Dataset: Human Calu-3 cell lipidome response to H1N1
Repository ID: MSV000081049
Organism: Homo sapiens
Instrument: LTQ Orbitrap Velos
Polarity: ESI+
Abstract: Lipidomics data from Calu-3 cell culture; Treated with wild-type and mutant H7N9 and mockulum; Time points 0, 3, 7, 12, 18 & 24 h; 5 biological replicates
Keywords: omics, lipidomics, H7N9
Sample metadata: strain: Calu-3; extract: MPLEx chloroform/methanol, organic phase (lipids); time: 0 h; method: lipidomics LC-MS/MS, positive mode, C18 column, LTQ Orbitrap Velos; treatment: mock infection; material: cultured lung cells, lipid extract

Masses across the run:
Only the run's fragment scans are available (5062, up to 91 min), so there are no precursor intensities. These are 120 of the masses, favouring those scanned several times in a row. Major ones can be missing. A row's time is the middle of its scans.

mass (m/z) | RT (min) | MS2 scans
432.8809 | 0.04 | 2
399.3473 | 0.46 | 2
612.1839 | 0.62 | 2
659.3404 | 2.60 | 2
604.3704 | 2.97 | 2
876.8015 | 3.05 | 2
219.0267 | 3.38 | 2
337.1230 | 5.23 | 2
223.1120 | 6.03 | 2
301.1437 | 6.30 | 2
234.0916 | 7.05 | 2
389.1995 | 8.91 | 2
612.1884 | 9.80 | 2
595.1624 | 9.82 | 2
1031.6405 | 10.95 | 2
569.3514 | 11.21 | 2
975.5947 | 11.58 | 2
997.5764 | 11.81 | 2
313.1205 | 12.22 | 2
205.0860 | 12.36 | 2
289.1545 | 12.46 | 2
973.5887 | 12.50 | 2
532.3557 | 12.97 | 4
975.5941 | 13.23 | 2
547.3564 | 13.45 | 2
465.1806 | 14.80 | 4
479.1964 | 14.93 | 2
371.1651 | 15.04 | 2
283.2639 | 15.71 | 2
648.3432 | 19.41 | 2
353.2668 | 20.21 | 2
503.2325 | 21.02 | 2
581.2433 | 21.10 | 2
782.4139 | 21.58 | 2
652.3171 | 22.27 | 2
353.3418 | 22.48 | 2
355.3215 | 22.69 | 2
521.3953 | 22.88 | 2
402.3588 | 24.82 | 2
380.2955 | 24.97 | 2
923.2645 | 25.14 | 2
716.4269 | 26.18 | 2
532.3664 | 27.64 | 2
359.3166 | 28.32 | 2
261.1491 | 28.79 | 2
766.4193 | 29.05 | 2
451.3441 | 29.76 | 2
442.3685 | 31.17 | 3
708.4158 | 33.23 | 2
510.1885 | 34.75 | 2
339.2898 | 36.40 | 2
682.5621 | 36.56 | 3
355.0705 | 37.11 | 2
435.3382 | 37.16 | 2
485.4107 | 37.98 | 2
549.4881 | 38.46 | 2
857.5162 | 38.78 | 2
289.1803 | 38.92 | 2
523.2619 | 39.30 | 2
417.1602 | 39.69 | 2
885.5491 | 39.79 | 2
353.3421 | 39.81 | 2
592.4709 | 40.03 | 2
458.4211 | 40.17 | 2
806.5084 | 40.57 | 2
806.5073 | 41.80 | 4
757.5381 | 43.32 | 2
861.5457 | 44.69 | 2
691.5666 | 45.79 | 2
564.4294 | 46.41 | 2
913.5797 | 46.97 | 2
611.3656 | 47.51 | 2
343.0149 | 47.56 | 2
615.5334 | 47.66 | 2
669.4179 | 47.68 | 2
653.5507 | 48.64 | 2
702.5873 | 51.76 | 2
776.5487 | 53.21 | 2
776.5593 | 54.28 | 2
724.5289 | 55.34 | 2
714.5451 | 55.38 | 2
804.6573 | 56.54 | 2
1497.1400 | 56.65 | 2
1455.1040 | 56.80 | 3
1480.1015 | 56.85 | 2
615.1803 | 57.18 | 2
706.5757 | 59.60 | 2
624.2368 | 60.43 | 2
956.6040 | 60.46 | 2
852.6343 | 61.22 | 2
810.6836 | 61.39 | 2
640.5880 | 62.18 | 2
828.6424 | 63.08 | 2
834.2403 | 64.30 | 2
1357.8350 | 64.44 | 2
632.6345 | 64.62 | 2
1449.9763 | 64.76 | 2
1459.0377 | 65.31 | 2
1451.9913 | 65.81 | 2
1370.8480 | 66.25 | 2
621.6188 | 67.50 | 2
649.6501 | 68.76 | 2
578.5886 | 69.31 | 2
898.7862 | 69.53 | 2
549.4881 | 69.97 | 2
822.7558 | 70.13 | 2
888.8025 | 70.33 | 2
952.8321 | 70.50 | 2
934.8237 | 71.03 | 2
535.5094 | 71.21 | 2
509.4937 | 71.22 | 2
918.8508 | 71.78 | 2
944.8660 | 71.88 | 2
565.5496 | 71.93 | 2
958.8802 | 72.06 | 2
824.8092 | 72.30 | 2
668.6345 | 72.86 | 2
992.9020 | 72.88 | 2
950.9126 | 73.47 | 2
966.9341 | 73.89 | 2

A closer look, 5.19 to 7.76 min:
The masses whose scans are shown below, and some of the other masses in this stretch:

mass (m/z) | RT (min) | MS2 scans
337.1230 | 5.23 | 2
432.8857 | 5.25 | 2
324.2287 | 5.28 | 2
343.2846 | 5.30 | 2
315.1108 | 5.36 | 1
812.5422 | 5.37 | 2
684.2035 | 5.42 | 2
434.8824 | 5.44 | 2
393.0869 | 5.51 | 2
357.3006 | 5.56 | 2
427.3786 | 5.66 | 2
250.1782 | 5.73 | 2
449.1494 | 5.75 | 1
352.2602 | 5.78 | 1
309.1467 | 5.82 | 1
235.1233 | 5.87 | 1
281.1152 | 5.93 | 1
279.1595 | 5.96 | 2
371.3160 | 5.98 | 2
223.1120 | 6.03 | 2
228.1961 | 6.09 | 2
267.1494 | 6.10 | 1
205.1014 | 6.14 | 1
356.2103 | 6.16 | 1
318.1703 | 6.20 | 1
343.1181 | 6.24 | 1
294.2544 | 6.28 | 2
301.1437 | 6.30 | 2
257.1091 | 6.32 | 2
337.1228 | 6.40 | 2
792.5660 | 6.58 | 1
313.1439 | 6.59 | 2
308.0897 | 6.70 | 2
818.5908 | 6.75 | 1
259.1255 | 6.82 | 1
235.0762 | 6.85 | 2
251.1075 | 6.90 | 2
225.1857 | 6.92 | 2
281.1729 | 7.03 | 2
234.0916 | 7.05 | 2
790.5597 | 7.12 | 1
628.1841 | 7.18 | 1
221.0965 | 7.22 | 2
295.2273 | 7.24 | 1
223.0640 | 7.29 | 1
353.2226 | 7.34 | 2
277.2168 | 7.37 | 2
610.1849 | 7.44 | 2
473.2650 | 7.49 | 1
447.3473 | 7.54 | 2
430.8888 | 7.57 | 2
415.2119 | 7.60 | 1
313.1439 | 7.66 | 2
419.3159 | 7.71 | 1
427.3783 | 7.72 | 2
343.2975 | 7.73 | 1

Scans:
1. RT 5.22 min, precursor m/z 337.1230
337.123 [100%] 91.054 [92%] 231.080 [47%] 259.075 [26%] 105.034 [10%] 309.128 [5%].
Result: Best ion formula, uncertain: C24H17O2+. (p = 0.51).
Fragment ions: 91.054 = C7H7+; 105.034 = C7H5O+; 231.080 = C17H11O+; 259.075 = C18H11O2+ (C6H6 lost); 309.128 = C23H17O+ (CO lost); 337.123 = C24H17O2+ (precursor)

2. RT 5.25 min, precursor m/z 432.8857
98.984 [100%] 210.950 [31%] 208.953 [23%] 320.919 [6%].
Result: Likely inorganic or metal-containing ion. (p = 0.80)

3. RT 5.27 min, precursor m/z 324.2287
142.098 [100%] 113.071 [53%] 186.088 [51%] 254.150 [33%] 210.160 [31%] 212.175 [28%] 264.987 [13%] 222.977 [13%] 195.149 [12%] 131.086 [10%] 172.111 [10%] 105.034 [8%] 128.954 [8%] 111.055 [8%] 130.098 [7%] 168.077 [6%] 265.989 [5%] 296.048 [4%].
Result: Best ion formula, uncertain: C17H30N3O3+. (p = 0.60).
Fragment ions: 105.034 = C7H5O+; 111.055 = C5H7N2O+; 113.071 = C5H9N2O+; 130.098 = C5H12N3O+; 131.086 = C10H11+; 142.098 = C6H12N3O+; 168.077 = C7H10N3O2+; 186.088 = C7H12N3O3+; 195.149 = C11H19N2O+; 210.160 = C11H20N3O+; 212.175 = C11H22N3O+; 254.150 = C12H20N3O3+ (C5H10 lost)

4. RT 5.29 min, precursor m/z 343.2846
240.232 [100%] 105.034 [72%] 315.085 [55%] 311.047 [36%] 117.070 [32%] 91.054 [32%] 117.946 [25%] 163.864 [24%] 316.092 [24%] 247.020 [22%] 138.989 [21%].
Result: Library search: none. No formula scored well. Low-mass fragments fit 117.070 C9H9+, 91.054 C7H7+. Commonly read as 91.054 (benzyl or tropylium), though other structures fit.

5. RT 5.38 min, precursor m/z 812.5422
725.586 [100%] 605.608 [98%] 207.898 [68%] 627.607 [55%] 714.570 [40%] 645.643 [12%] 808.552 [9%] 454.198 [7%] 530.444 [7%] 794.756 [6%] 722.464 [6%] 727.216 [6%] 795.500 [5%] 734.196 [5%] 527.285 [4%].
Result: Best ion formula, uncertain: C42H80NNaO10P+.

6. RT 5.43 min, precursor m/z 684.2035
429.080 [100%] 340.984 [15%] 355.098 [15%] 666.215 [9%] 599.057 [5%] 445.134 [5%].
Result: Likely siloxane background ion. A better scan would help confirm this. (p = 0.93)

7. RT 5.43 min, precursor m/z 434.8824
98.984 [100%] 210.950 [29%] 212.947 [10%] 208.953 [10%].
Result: Likely inorganic or metal-containing ion. (p = 0.80)

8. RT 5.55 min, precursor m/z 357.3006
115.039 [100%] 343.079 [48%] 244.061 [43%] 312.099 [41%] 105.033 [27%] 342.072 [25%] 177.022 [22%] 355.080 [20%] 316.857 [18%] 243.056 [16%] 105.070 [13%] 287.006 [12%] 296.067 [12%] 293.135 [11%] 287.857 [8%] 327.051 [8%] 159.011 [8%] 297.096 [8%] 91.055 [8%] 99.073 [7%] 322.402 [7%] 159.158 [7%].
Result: Best ion formula, uncertain: C21H41O4+.

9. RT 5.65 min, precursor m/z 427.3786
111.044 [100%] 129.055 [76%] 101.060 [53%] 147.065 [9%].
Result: Likely formula C26H50O4 ([M+H]+, ion C26H51O4+). (p = 0.99). Class: Fatty Acyls.
Possible structures for C26H50O4 [M+H]+ (probability): bis(8-methylnonyl) hexanedioate, CC(C)CCCCCCCOC(=O)CCCCC(=O)OCCCCCCCC(C)C, p=0.21; didecyl hexanedioate, CCCCCCCCCCOC(=O)CCCCC(=O)OCCCCCCCCCC, p=0.08; bis(5-methyl-2-propan-2-ylhexyl) hexanedioate, CC(C)CCC(COC(=O)CCCCC(=O)OCC(CCC(C)C)C(C)C)C(C)C, p=0.03; not listed, p=0.68
Fragment ions: 101.060 = C5H9O2+; 111.044 = C6H7O2+; 129.055 = C6H9O3+; 147.065 = C6H11O4+

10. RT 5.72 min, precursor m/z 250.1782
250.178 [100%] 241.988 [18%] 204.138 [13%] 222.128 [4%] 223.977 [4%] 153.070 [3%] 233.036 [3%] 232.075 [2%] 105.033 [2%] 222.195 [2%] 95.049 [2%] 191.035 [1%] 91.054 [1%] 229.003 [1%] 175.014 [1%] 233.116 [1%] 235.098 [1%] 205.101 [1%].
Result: The ion is C13H25NNaO2+. Another ion of the same compound would help confirm this.

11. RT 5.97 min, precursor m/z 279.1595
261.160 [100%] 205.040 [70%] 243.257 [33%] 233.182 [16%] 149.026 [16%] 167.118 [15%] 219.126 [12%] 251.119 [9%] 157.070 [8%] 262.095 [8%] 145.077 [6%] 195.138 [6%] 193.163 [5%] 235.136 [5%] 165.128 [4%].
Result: The ion is C16H23O4+. A better scan would help confirm this. Much of the strong signal is not assigned to this ion.

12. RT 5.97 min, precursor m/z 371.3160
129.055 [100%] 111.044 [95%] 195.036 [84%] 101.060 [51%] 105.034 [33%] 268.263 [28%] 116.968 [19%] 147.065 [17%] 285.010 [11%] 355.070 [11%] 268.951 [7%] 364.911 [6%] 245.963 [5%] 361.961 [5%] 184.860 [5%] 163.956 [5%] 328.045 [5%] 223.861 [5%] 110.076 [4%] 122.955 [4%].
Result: [M+H]+ of C22H42O4; a weak lead is Di(2-ethylhexyl) adipate, CCCCC(CC)COC(=O)CCCCC(=O)OCC(CC)CCCC or something close to it. (p = 0.69).
Possible structures for C22H42O4 [M+H]+ (probability): Di(2-ethylhexyl) adipate, CCCCC(CC)COC(=O)CCCCC(=O)OCC(CC)CCCC, p=0.38; Dioctyl adipate, CCCCCCCCOC(=O)CCCCC(=O)OCCCCCCCC, p=0.05; not listed, p=0.57
Fragment ions: 101.060 = C5H9O2+; 105.034 = C7H5O+; 111.044 = C6H7O2+; 129.055 = C6H9O3+; 147.065 = C6H11O4+

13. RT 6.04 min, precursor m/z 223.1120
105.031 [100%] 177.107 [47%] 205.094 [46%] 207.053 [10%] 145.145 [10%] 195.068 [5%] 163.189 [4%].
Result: The ion is C16H15O+. A better scan would help confirm this. Much of the strong signal is not assigned to this ion.

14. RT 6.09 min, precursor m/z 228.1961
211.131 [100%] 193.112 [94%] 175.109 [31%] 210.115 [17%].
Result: The ion is C13H26NO2+. A better scan would help confirm this. Much of the strong signal is not assigned to this ion.

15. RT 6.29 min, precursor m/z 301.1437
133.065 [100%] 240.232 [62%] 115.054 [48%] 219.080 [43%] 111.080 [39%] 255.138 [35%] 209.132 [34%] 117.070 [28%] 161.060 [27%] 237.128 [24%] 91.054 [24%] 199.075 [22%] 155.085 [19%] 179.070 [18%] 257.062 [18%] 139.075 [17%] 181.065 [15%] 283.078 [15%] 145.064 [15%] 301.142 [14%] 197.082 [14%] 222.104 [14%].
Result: The ion is C18H21O4+. (p = 1.00).
Fragment ions: 91.054 = C7H7+; 111.080 = C7H11O+; 115.054 = C9H7+; 117.070 = C9H9+; 133.065 = C9H9O+; 139.075 = C8H11O2+; 145.064 = C10H9O+; 155.085 = C12H11+; 161.060 = C10H9O2+; 179.070 = C10H11O3+; 181.065 = C13H9O+; 197.082 = C10H13O4+; 199.075 = C13H11O2+; 209.132 = C16H17+ (C2H4O4 lost); 219.080 = C16H11O+; 222.104 = C16H14O+•; 237.128 = C17H17O+ (CH2O2 + H2O lost); 255.138 = C17H19O2+ (CH2O2 lost); 301.142 = C18H21O4+ (precursor)

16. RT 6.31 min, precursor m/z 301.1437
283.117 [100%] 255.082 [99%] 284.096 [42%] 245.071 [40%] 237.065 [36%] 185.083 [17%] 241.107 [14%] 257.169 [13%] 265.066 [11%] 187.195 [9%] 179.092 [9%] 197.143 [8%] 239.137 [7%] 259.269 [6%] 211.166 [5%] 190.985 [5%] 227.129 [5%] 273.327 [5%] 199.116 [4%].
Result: The ion is C18H21O4+. A better scan would help confirm this. Much of the strong signal is not assigned to this ion.

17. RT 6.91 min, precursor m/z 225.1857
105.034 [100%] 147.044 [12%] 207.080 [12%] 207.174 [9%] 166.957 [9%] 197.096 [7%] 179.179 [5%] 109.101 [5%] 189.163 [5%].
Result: Best ion formula, uncertain: C14H25O2+.

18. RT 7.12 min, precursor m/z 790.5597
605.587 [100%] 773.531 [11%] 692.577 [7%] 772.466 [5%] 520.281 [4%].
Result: Best ion formula, uncertain: C42H81NO10P+. (p = 0.57).
Fragment ions: 605.587 = C40H77O3+; 773.531 = C42H78O10P+ (NH3 lost)

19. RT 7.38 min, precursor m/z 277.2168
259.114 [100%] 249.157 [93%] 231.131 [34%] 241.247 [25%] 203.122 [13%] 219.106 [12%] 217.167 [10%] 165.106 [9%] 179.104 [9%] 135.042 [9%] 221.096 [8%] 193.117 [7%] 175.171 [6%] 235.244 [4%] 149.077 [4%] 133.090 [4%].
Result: The ion is C18H29O2+. A better scan would help confirm this. Much of the strong signal is not assigned to this ion.

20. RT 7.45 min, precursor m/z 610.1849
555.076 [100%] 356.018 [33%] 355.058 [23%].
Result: Likely siloxane background ion. A better scan would help confirm this. (p = 0.93)

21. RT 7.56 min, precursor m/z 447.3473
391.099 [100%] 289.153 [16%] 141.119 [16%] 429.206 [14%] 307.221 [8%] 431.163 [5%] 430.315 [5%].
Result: Best ion formula, uncertain: C28H47O4+. A better scan would help confirm this. Much of the strong signal is not assigned to this ion.

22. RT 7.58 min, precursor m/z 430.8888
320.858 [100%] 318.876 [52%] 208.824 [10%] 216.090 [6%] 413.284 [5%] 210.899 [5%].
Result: Likely inorganic or metal-containing ion. (p = 0.80)

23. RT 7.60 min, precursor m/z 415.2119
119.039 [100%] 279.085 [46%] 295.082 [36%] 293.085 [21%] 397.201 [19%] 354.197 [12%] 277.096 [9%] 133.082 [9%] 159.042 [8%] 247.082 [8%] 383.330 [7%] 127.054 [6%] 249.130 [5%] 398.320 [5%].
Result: Best ion formula, uncertain: C24H31O6+. Much of the strong signal is not assigned to this ion.

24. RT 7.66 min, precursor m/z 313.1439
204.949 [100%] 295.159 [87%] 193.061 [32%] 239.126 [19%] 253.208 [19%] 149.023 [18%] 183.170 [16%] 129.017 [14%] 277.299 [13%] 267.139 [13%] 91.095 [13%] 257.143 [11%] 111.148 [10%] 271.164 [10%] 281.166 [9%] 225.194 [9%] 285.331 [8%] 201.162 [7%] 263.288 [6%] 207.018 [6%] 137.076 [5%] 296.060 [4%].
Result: Best ion formula, uncertain: C19H21O4+. Much of the strong signal is not assigned to this ion.

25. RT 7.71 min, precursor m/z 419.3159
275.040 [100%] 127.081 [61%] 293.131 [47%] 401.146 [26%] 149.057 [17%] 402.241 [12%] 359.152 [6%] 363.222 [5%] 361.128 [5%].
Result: Best ion formula, uncertain: C26H43O4+. Much of the strong signal is not assigned to this ion.

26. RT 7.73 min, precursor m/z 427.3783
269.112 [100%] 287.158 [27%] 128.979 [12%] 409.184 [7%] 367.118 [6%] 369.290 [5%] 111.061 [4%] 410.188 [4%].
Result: The ion is C26H51O4+. A better scan would help confirm this. Much of the strong signal is not assigned to this ion.

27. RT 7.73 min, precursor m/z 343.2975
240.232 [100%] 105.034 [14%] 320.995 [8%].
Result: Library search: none. Formula candidates: C19H39N2O3+ 0.11.

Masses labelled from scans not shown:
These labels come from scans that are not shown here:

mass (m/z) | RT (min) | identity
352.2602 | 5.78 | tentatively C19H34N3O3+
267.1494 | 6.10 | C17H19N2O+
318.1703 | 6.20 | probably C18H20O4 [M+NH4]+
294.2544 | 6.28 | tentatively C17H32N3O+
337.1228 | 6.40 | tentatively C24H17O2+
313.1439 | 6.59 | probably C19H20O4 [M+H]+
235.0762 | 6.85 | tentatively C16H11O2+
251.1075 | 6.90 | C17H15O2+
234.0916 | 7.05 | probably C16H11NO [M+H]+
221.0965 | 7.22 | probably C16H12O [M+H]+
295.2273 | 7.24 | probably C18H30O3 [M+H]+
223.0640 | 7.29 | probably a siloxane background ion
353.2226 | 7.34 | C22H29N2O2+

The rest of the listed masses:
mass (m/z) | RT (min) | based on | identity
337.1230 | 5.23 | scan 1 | tentatively C24H17O2+
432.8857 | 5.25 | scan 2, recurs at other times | probably an inorganic or metal-containing ion (perhaps background, or a peak's tail)
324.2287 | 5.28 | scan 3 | tentatively C17H30N3O3+
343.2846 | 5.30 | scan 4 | unlabelled
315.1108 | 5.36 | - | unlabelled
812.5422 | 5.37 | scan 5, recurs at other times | tentatively C42H80NNaO10P+ (perhaps background, or a peak's tail)
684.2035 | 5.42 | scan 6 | probably a siloxane background ion
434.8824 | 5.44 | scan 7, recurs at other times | probably an inorganic or metal-containing ion (perhaps background, or a peak's tail)
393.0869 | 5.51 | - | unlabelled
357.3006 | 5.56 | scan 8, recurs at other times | tentatively C21H41O4+ (perhaps background, or a peak's tail)
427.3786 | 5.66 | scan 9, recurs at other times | probably C26H50O4 [M+H]+ (perhaps background, or a peak's tail)
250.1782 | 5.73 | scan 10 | probably C13H25NNaO2+
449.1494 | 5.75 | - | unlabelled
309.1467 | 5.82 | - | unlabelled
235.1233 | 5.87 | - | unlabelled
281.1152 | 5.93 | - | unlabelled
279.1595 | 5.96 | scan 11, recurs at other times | probably C16H23O4+ (the spectrum may be mixed) (perhaps background, or a peak's tail)
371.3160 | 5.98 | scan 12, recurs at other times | tentatively Di(2-ethylhexyl) adipate or an isomer, C22H42O4 [M+H]+, usually a lab contaminant (perhaps background, or a peak's tail)
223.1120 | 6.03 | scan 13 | probably C16H15O+ (the spectrum may be mixed)
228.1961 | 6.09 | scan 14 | probably C13H26NO2+ (the spectrum may be mixed)
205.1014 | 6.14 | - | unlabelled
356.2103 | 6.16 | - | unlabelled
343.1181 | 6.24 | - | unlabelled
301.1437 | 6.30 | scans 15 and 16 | C18H21O4+
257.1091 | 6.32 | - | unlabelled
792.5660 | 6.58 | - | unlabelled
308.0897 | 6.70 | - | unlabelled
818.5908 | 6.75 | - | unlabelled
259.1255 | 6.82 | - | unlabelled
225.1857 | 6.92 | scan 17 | tentatively C14H25O2+
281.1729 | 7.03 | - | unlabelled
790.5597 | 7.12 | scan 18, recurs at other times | tentatively C42H81NO10P+ (perhaps background, or a peak's tail)
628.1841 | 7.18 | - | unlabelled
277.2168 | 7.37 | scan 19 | probably C18H29O2+ (the spectrum may be mixed)
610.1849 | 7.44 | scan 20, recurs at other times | probably a siloxane background ion (perhaps background, or a peak's tail)
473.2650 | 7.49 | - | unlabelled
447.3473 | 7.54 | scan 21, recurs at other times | tentatively C28H47O4+ (the spectrum may be mixed) (perhaps background, or a peak's tail)
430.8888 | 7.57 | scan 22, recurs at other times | probably an inorganic or metal-containing ion (perhaps background, or a peak's tail)
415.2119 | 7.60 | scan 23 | tentatively C24H31O6+ (the spectrum may be mixed)
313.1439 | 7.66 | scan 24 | tentatively C19H21O4+ (the spectrum may be mixed)
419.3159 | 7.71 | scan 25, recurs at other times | tentatively C26H43O4+ (the spectrum may be mixed) (perhaps background, or a peak's tail)
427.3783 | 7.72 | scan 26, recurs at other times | probably C26H51O4+ (the spectrum may be mixed) (perhaps background, or a peak's tail)
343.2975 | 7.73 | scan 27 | unlabelled